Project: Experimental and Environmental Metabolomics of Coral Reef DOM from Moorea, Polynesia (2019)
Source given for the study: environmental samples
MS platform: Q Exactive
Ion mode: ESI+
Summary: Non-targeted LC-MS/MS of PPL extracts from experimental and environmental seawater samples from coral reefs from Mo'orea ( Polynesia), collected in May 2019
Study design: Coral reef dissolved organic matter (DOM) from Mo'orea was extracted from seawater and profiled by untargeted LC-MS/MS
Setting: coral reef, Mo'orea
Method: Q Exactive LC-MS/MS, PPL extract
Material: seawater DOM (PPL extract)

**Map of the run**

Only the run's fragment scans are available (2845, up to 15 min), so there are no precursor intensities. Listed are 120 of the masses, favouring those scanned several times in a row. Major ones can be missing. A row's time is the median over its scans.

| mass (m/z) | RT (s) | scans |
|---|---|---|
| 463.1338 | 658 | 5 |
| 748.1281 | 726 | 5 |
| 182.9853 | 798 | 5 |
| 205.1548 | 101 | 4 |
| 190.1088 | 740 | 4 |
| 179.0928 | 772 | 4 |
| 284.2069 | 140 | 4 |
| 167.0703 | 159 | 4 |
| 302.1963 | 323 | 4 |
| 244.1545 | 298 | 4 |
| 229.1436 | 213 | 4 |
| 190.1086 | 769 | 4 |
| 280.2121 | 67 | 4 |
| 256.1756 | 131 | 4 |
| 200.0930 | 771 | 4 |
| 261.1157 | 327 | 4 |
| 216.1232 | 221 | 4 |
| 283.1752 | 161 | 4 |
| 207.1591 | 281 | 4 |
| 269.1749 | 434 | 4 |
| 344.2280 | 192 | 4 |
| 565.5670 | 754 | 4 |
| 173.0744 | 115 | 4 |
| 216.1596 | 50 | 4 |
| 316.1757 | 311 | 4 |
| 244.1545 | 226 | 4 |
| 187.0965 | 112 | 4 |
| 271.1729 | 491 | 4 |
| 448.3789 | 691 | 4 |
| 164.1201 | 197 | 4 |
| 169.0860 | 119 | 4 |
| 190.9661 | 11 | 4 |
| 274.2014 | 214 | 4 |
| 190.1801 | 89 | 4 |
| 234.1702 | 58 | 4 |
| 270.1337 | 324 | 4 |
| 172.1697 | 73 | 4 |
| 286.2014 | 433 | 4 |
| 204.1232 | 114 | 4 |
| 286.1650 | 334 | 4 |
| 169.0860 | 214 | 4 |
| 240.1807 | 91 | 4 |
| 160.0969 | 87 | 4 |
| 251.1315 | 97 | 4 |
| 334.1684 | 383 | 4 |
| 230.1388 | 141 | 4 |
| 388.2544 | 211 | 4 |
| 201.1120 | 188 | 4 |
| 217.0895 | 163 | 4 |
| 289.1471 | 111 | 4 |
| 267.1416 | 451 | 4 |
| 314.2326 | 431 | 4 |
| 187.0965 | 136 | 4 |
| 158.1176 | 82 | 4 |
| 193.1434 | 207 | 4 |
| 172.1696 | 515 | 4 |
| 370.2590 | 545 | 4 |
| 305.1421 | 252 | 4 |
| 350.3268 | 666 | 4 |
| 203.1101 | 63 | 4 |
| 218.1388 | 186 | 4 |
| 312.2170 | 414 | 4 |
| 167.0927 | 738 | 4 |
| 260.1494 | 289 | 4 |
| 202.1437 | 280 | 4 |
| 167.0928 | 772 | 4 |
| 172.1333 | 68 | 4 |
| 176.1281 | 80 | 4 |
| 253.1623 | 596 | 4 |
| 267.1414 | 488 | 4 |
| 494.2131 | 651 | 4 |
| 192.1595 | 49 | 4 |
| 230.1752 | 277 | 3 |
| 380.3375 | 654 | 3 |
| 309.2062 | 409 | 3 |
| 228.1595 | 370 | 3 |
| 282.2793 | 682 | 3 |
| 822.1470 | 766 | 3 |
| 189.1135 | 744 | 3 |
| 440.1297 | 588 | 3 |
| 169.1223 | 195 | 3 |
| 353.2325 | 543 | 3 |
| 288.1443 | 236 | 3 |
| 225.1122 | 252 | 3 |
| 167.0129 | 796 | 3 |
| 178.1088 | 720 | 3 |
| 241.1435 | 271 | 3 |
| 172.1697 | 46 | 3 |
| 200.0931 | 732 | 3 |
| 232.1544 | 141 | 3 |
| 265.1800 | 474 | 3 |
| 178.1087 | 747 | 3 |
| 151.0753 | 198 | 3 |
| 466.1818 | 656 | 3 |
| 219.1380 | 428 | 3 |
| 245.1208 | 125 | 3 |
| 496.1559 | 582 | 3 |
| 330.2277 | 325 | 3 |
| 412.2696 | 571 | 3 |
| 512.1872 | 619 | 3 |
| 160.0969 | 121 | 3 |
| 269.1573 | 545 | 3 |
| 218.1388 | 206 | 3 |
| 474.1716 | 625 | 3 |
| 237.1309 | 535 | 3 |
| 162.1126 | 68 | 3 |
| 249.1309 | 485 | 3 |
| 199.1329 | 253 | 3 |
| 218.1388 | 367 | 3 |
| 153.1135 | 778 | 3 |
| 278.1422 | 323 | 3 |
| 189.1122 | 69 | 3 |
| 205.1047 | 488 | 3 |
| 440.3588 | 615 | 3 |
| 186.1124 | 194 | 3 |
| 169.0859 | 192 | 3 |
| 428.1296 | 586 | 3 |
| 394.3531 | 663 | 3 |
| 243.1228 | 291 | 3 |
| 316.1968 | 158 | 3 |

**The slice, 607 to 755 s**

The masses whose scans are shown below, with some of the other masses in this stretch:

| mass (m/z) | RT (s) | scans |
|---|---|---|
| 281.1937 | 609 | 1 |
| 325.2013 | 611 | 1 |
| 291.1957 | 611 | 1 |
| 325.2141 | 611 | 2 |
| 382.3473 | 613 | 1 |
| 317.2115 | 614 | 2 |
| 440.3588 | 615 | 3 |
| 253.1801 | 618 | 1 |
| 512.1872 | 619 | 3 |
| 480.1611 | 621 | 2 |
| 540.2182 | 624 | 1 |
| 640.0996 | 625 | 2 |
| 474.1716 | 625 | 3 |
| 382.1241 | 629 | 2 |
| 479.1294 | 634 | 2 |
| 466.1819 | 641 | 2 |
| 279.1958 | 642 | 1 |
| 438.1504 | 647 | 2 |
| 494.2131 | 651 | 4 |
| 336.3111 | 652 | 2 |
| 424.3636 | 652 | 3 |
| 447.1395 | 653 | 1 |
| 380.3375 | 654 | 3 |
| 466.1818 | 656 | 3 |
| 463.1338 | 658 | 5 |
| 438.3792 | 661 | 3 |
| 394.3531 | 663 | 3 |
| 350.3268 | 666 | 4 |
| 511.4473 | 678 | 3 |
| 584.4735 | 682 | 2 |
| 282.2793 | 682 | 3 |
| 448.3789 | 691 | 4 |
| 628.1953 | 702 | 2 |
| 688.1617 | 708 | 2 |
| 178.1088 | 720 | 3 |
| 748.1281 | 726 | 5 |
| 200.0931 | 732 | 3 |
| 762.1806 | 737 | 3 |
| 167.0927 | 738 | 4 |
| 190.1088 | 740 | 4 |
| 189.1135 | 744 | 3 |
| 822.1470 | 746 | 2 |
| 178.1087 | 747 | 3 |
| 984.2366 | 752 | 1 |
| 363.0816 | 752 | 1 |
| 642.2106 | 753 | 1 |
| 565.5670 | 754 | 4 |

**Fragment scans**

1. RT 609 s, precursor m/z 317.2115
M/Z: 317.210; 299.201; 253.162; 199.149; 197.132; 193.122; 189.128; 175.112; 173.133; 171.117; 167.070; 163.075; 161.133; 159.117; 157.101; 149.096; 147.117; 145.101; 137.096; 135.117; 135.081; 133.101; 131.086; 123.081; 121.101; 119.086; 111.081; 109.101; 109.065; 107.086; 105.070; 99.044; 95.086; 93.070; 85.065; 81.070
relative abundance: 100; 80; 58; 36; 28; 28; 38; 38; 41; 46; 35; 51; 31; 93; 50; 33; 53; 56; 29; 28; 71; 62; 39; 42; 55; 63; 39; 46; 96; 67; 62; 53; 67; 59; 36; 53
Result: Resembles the [M+H]+ spectrum of 4-Androsten-11beta-ol-3,17-dione (CC12CC(O)C3C(CCC4=CC(=O)CCC43C)C1CCC2=O, m/z 303.1955); the precursor differs by +CH2. So [M+H]+ of C20H28O3. The scaffold is a hypothesis.
Peaks: 317.210 = precursor | 199.149 = C15H19+ (loss of C5H10O3) | 197.132 = C15H17+ (loss of C5H12O3) | 189.128 = C13H17O+ (loss of C7H12O2) | 175.112 = C12H15O+ (loss of C8H14O2) | 173.133 = C13H17+ (loss of C7H12O3) | 171.117 = C13H15+ (loss of C7H14O3) | 161.133 = C12H17+ (loss of C8H12O3) | 159.117 = C12H15+ (loss of C8H14O3) | 157.101 = C12H13+ (loss of C8H16O3) | 147.117 = C11H15+ (loss of C9H14O3) | 137.096 = C9H13O+ (loss of C11H16O2) | 135.117 = C10H15+ (loss of C10H14O3) | 131.086 = C10H11+ (loss of C10H18O3) | 119.086 = C9H11+ (loss of C11H18O3) | 111.081 = C7H11O+ | 109.101 = C8H13+ | 109.065 = C7H9O+ | 107.086 = C8H11+ | 105.070 = C8H9+ | 95.086 = C7H11+ | 93.070 = C7H9+ | 81.070 = C6H9+

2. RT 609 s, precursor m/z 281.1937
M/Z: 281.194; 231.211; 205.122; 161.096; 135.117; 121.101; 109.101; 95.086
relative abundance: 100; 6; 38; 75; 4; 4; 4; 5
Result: Small ions: 135.117 C10H15+, 95.086 C7H11+. No formula scored well. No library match.

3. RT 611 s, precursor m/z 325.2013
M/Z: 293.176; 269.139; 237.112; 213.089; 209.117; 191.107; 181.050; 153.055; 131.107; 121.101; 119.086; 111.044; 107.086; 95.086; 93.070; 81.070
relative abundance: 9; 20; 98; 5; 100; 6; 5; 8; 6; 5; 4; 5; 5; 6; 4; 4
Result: C18H29O5+; most likely C18H28O5 as [M+H]+. No structure assigned.
Peaks: 293.176 = C17H25O4+ (loss of CH4O) | 269.139 = C14H21O5+ (loss of C4H8) | 237.112 = C13H17O4+ (loss of C5H12O) | 209.117 = C12H17O3+ (loss of C6H12O2) | 191.107 = C12H15O2+ (loss of C6H14O3) | 181.050 = C9H9O4+ (loss of C9H20O) | 153.055 = C8H9O3+ (loss of C10H20O2) | 131.107 = C7H15O2+ (loss of C11H14O3) | 119.086 = C9H11+ | 111.044 = C6H7O2+ | 107.086 = C8H11+ | 95.086 = C7H11+ | 93.070 = C7H9+ | 81.070 = C6H9+

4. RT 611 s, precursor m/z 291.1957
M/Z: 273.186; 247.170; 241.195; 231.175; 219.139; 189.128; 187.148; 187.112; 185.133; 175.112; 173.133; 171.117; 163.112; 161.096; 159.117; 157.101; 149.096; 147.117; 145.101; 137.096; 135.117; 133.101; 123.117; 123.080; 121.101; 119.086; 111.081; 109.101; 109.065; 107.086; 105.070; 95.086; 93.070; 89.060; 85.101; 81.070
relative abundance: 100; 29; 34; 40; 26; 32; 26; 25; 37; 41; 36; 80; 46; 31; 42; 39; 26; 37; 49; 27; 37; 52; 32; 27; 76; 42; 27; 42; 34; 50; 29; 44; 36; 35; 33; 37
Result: Ion formula C18H27O3+; adduct and structure open.
Peaks: 273.186 = C18H25O2+ (loss of H2O) | 247.170 = C16H23O2+ (loss of C2H4O) | 231.175 = C16H23O+ (loss of C2H4O2) | 219.139 = C14H19O2+ (loss of C4H8O) | 189.128 = C13H17O+ (loss of C5H10O2) | 187.148 = C14H19+ (loss of C4H8O3) | 187.112 = C13H15O+ (loss of C5H12O2) | 185.133 = C14H17+ (loss of C4H10O3) | 175.112 = C12H15O+ (loss of C6H12O2) | 173.133 = C13H17+ (loss of C5H10O3) | 171.117 = C13H15+ (loss of C5H12O3) | 163.112 = C11H15O+ (loss of C7H12O2) | 161.096 = C11H13O+ (loss of C7H14O2) | 159.117 = C12H15+ (loss of C6H12O3) | 157.101 = C12H13+ (loss of C6H14O3) | 147.117 = C11H15+ (loss of C7H12O3) | 137.096 = C9H13O+ (loss of C9H14O2) | 135.117 = C10H15+ (loss of C8H12O3) | 123.117 = C9H15+ (loss of C9H12O3) | 119.086 = C9H11+ (loss of C9H16O3) | 111.081 = C7H11O+ (loss of C11H16O2) | 109.101 = C8H13+ (loss of C10H14O3) | 109.065 = C7H9O+ (loss of C11H18O2) | 107.086 = C8H11+ (loss of C10H16O3) | 105.070 = C8H9+ (loss of C10H18O3) | 95.086 = C7H11+ (loss of C11H16O3) | 93.070 = C7H9+ (loss of C11H18O3) | 85.101 = C6H13+ | 81.070 = C6H9+

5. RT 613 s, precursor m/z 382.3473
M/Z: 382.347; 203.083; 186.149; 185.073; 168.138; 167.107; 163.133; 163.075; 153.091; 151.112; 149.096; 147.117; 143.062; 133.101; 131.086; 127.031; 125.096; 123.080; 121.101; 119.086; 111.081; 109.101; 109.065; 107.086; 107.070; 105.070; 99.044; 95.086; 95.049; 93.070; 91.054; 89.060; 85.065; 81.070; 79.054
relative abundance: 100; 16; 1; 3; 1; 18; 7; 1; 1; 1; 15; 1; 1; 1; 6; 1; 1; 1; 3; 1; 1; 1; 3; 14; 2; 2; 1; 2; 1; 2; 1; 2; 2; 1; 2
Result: Small ions: 168.138 C10H18NO+, 167.107 C10H15O2+, 163.133 C8H19O3+, 151.112 C10H15O+, 147.117 C11H15+, 131.086 C10H11+, 125.096 C8H13O+, 119.086 C9H11+, 109.065 C7H9O+, 107.086 C8H11+, 107.070 C4H11O3+, 105.070 C8H9+, 99.044 C5H7O2+, 95.086 C7H11+, 93.070 C7H9+, 91.054 C7H7+, 89.060 C4H9O2+, 85.065 C5H9O+, 81.070 C6H9+, 79.054 C6H7+. No formula scored well. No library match.

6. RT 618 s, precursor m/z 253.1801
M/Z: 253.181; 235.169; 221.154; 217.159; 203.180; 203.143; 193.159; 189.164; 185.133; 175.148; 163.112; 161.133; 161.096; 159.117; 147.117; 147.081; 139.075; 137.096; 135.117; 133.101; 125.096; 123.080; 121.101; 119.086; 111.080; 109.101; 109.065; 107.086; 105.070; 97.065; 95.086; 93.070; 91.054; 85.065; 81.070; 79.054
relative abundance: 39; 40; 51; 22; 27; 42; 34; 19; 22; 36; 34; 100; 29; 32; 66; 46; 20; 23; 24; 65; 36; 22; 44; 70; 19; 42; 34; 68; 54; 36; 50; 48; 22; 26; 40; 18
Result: Ion formula C15H25O3+; adduct and structure open.
Peaks: 253.181 = precursor | 235.169 = C15H23O2+ (loss of H2O) | 221.154 = C14H21O2+ (loss of CH4O) | 217.159 = C15H21O+ (loss of 2 H2O) | 203.143 = C14H19O+ | 193.159 = C13H21O+ (loss of C2H4O2) | 189.164 = C14H21+ (loss of CH2O2 + H2O) | 185.133 = C14H17+ | 175.148 = C13H19+ (loss of C2H6O3) | 163.112 = C11H15O+ (loss of C4H10O2) | 161.133 = C12H17+ (loss of C3H8O3) | 159.117 = C12H15+ | 147.117 = C11H15+ (loss of C4H10O3) | 139.075 = C8H11O2+ (loss of C7H14O) | 137.096 = C9H13O+ (loss of C6H12O2) | 135.117 = C10H15+ (loss of C5H10O3) | 125.096 = C8H13O+ (loss of C7H12O2) | 119.086 = C9H11+ (loss of C6H14O3) | 111.080 = C7H11O+ (loss of C8H14O2) | 109.101 = C8H13+ (loss of C7H12O3) | 109.065 = C7H9O+ (loss of C8H16O2) | 107.086 = C8H11+ (loss of C7H14O3) | 105.070 = C8H9+ (loss of C7H16O3) | 97.065 = C6H9O+ (loss of C9H16O2) | 95.086 = C7H11+ (loss of C8H14O3) | 93.070 = C7H9+ (loss of C8H16O3) | 91.054 = C7H7+ (loss of C8H18O3) | 85.065 = C5H9O+ (loss of C10H16O2) | 81.070 = C6H9+ (loss of C9H16O3) | 79.054 = C6H7+ (loss of C9H18O3)

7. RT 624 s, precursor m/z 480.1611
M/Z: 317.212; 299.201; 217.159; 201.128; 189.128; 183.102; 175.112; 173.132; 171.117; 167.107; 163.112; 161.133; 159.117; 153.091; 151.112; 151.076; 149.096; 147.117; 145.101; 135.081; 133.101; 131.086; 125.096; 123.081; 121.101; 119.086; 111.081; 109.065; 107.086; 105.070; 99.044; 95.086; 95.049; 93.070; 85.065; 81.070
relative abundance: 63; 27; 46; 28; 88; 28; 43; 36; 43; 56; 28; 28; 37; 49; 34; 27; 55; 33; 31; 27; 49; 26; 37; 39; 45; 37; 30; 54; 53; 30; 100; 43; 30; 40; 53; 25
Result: Small ions: 173.132 C13H17+, 171.117 C13H15+, 167.107 C10H15O2+, 163.112 C11H15O+, 161.133 C12H17+, 159.117 C12H15+, 153.091 C9H13O2+, 151.112 C10H15O+, 151.076 C9H11O2+, 147.117 C11H15+, 131.086 C10H11+, 125.096 C8H13O+, 119.086 C9H11+, 111.081 C7H11O+, 109.065 C7H9O+, 107.086 C8H11+, 105.070 C8H9+, 99.044 C5H7O2+, 95.086 C7H11+, 95.049 C6H7O+, 93.070 C7H9+, 85.065 C5H9O+, 81.070 C6H9+. No formula scored well. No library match.

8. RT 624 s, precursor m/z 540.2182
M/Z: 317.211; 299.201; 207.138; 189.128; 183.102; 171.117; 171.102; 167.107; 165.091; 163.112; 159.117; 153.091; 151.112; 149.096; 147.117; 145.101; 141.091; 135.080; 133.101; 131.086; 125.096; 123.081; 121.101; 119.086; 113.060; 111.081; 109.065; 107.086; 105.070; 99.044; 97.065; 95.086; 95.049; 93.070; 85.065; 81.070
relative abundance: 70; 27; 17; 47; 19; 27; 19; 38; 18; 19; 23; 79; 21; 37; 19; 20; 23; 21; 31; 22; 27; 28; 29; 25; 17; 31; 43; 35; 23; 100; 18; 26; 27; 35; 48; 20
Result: Small ions: 171.117 C13H15+, 171.102 C9H15O3+, 167.107 C10H15O2+, 163.112 C11H15O+, 159.117 C12H15+, 153.091 C9H13O2+, 151.112 C10H15O+, 147.117 C11H15+, 141.091 C8H13O2+, 131.086 C10H11+, 125.096 C8H13O+, 119.086 C9H11+, 113.060 C6H9O2+, 111.081 C7H11O+, 109.065 C7H9O+, 107.086 C8H11+, 105.070 C8H9+, 99.044 C5H7O2+, 97.065 C6H9O+, 95.086 C7H11+, 95.049 C6H7O+, 93.070 C7H9+, 85.065 C5H9O+, 81.070 C6H9+. No formula scored well. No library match.

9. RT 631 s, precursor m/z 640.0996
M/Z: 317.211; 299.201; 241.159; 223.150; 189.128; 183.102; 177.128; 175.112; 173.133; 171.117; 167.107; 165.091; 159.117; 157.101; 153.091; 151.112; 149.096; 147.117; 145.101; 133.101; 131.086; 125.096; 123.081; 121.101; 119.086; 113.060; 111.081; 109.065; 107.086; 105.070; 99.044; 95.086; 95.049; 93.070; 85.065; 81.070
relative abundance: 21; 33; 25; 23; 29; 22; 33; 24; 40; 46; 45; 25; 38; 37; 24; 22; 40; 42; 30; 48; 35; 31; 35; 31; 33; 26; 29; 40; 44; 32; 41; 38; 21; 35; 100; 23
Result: Candidate ion formulas, none certain: C22H26NO21+, score 0.78. If C22H26NO21+: fragment formulas: 189.128 C13H17O+, 183.102 C10H15O3+, 177.128 C12H17O+, 175.112 C12H15O+, 173.133 C13H17+, 171.117 C13H15+, 167.107 C10H15O2+, 165.091 C10H13O2+, 159.117 C12H15+, 157.101 C12H13+, 153.091 C9H13O2+, 151.112 C10H15O+, 147.117 C11H15+, 131.086 C10H11+, 125.096 C8H13O+, 119.086 C9H11+, 113.060 C6H9O2+, 111.081 C7H11O+, 109.065 C7H9O+, 107.086 C8H11+, 105.070 C8H9+, 99.044 C5H7O2+, 95.086 C7H11+, 95.049 C6H7O+, 93.070 C7H9+, 85.065 C5H9O+, 81.070 C6H9+. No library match.

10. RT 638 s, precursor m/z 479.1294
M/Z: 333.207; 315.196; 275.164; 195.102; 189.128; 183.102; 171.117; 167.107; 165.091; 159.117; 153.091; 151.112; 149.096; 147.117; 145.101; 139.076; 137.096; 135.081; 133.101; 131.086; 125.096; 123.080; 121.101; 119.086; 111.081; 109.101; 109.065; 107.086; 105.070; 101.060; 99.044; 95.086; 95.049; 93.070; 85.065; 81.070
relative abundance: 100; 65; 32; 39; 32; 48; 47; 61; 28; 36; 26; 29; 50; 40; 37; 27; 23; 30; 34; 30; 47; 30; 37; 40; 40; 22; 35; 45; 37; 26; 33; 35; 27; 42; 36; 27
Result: Small ions: 171.117 C13H15+, 167.107 C10H15O2+, 159.117 C12H15+, 153.091 C9H13O2+, 151.112 C10H15O+, 147.117 C11H15+, 139.076 C8H11O2+, 137.096 C9H13O+, 131.086 C10H11+, 125.096 C8H13O+, 119.086 C9H11+, 111.081 C7H11O+, 109.101 C8H13+, 109.065 C7H9O+, 107.086 C8H11+, 105.070 C8H9+, 101.060 C5H9O2+, 99.044 C5H7O2+, 95.086 C7H11+, 95.049 C6H7O+, 93.070 C7H9+, 85.065 C5H9O+, 81.070 C6H9+. No formula scored well. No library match.

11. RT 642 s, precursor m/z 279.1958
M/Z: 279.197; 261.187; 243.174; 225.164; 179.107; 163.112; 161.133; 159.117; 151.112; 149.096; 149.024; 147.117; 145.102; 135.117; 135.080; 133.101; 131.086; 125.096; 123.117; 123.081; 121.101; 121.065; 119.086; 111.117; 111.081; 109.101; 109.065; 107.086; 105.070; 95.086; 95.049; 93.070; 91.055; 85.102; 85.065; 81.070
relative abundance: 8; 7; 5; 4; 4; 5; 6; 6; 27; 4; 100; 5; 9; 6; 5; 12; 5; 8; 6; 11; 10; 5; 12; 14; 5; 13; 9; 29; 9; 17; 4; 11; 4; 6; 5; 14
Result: Ion formula C17H27O3+; adduct and structure open.
Peaks: 279.197 = precursor | 243.174 = C17H23O+ (loss of 2 H2O) | 225.164 = C17H21+ (loss of 3 H2O) | 179.107 = C11H15O2+ (loss of C6H12O) | 163.112 = C11H15O+ (loss of C6H12O2) | 161.133 = C12H17+ (loss of C5H10O3) | 159.117 = C12H15+ (loss of C5H12O3) | 151.112 = C10H15O+ (loss of C7H12O2) | 147.117 = C11H15+ (loss of C6H12O3) | 135.117 = C10H15+ (loss of C7H12O3) | 131.086 = C10H11+ (loss of C7H16O3) | 125.096 = C8H13O+ (loss of C9H14O2) | 123.117 = C9H15+ (loss of C8H12O3) | 121.065 = C8H9O+ (loss of C9H18O2) | 119.086 = C9H11+ (loss of C8H16O3) | 111.117 = C8H15+ (loss of C9H12O3) | 111.081 = C7H11O+ (loss of C10H16O2) | 109.101 = C8H13+ (loss of C9H14O3) | 109.065 = C7H9O+ (loss of C10H18O2) | 107.086 = C8H11+ (loss of C9H16O3) | 105.070 = C8H9+ (loss of C9H18O3) | 95.086 = C7H11+ (loss of C10H16O3) | 95.049 = C6H7O+ (loss of C11H20O2) | 93.070 = C7H9+ (loss of C10H18O3) | 91.055 = C7H7+ (loss of C10H20O3) | 85.102 = C6H13+ (loss of C11H14O3) | 85.065 = C5H9O+ (loss of C12H18O2) | 81.070 = C6H9+ (loss of C11H18O3)

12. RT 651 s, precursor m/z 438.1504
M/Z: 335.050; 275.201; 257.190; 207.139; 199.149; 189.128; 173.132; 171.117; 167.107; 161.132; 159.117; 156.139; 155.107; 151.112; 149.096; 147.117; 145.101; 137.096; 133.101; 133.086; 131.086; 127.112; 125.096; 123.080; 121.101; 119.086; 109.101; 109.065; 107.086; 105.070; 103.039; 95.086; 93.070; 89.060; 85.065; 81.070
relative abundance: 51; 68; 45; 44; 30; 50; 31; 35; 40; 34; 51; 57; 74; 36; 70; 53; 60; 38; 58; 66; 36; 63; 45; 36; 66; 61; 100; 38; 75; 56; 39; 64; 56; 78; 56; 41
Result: Small ions: 173.132 C13H17+, 171.117 C13H15+, 167.107 C10H15O2+, 161.132 C12H17+, 159.117 C12H15+, 156.139 C9H18NO+, 155.107 C9H15O2+, 151.112 C10H15O+, 147.117 C11H15+, 137.096 C9H13O+, 131.086 C10H11+, 127.112 C8H15O+, 125.096 C8H13O+, 119.086 C9H11+, 109.101 C8H13+, 109.065 C7H9O+, 107.086 C8H11+, 105.070 C8H9+, 103.039 C4H7O3+, 95.086 C7H11+, 93.070 C7H9+, 89.060 C4H9O2+, 85.065 C5H9O+, 81.070 C6H9+. Commonly read as 89.060 (polyethylene glycol unit), though other structures fit. Candidate ion formulas, none certain: C19H24N3O9+, score 0.21; C15H30NNaO10P+, score 0.19; C21H29NO5PS+, score 0.09. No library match.

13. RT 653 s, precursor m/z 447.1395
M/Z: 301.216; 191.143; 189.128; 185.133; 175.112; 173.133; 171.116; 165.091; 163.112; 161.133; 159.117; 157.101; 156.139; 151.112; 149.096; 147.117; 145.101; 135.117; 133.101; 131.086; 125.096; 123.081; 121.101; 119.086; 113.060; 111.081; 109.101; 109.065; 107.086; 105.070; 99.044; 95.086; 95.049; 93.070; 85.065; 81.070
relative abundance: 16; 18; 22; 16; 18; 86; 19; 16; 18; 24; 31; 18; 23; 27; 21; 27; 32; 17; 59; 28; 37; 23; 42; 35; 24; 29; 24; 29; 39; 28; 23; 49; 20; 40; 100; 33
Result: Small ions: 173.133 C13H17+, 171.116 C13H15+, 165.091 C10H13O2+, 163.112 C11H15O+, 161.133 C12H17+, 159.117 C12H15+, 157.101 C12H13+, 156.139 C9H18NO+, 151.112 C10H15O+, 147.117 C11H15+, 135.117 C10H15+, 131.086 C10H11+, 125.096 C8H13O+, 119.086 C9H11+, 113.060 C6H9O2+, 111.081 C7H11O+, 109.101 C8H13+, 109.065 C7H9O+, 107.086 C8H11+, 105.070 C8H9+, 99.044 C5H7O2+, 95.086 C7H11+, 95.049 C6H7O+, 93.070 C7H9+, 85.065 C5H9O+, 81.070 C6H9+. Candidate ion formulas, none certain: C21H23N2O9+, score 0.36; C21H28BrN4O2+, score 0.09. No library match.

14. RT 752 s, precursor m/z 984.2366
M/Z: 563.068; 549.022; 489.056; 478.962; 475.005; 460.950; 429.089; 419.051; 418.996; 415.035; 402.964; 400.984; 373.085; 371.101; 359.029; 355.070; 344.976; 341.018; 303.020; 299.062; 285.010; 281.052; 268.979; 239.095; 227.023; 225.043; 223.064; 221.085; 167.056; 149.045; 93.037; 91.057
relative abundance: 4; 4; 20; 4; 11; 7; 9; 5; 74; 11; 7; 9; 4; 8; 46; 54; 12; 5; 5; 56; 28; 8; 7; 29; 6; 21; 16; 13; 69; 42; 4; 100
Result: Likely siloxane background ion.

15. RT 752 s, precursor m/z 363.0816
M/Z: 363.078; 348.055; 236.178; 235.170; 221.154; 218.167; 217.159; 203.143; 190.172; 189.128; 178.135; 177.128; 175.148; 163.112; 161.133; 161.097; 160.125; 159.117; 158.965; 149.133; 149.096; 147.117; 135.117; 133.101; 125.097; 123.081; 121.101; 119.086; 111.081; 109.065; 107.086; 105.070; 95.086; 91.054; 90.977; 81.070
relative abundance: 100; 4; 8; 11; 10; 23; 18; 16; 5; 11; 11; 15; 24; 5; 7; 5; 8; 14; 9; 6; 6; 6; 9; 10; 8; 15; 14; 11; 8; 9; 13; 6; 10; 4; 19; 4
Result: Small ions: 161.133 C12H17+, 159.117 C12H15+, 149.133 C11H17+, 147.117 C11H15+, 135.117 C10H15+, 125.097 C8H13O+, 119.086 C9H11+, 111.081 C7H11O+, 109.065 C7H9O+, 107.086 C8H11+, 105.070 C8H9+, 95.086 C7H11+, 91.054 C7H7+, 81.070 C6H9+. Commonly read as 91.054 (benzyl or tropylium), though other structures fit. No formula scored well. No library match.

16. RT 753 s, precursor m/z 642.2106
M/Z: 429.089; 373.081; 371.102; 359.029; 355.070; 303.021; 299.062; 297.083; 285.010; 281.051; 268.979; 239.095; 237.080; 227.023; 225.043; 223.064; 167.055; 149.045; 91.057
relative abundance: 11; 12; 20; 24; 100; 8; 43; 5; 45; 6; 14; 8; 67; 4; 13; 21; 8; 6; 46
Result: Likely siloxane background ion.

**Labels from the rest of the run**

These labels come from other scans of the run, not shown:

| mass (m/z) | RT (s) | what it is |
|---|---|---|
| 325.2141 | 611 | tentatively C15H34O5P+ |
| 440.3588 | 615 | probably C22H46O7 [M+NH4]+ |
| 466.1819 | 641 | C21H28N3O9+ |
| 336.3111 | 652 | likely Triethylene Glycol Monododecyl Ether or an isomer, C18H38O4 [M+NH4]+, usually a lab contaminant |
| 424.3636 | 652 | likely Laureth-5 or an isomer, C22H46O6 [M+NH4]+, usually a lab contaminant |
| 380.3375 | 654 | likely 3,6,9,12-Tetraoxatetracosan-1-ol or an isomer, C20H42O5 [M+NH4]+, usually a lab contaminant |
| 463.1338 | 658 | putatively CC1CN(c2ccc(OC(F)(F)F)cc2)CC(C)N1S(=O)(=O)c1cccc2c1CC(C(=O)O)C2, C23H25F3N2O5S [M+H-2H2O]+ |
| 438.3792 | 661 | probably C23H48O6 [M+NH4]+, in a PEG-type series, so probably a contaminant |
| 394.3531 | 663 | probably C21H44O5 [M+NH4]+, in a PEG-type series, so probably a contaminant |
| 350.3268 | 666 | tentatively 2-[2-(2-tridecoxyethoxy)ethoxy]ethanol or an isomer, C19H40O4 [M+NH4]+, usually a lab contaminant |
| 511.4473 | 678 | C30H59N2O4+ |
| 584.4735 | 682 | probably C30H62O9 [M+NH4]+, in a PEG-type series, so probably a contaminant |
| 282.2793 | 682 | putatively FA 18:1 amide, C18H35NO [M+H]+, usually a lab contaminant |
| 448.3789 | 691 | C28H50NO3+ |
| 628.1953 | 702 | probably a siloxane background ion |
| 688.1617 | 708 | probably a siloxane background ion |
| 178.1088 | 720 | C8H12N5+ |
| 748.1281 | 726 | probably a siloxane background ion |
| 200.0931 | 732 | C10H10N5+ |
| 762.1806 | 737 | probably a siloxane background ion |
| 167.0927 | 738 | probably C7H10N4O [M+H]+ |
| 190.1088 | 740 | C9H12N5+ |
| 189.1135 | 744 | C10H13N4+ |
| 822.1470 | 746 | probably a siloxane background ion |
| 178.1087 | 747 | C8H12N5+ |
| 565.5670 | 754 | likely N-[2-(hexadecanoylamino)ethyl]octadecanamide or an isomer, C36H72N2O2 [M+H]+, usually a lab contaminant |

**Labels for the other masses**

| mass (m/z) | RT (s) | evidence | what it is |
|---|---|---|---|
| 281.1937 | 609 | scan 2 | no label |
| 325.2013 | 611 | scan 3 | probably C18H28O5 [M+H]+ |
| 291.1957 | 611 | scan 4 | C18H27O3+ |
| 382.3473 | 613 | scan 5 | no label |
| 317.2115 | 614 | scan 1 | probably C20H28O3 [M+H]+ |
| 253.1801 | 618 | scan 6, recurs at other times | C15H25O3+ (perhaps background, or a peak's tail) |
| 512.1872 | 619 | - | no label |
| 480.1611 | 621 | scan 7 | no label |
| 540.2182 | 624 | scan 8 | no label |
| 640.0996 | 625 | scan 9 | no label |
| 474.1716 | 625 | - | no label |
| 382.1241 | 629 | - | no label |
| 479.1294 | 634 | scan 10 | no label |
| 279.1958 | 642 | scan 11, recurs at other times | C17H27O3+ (perhaps background, or a peak's tail) |
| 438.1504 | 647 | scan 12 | no label |
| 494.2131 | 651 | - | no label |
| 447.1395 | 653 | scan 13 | no label |
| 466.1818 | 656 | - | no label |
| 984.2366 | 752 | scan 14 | probably a siloxane background ion |
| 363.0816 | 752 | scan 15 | no label |
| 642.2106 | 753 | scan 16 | probably a siloxane background ion |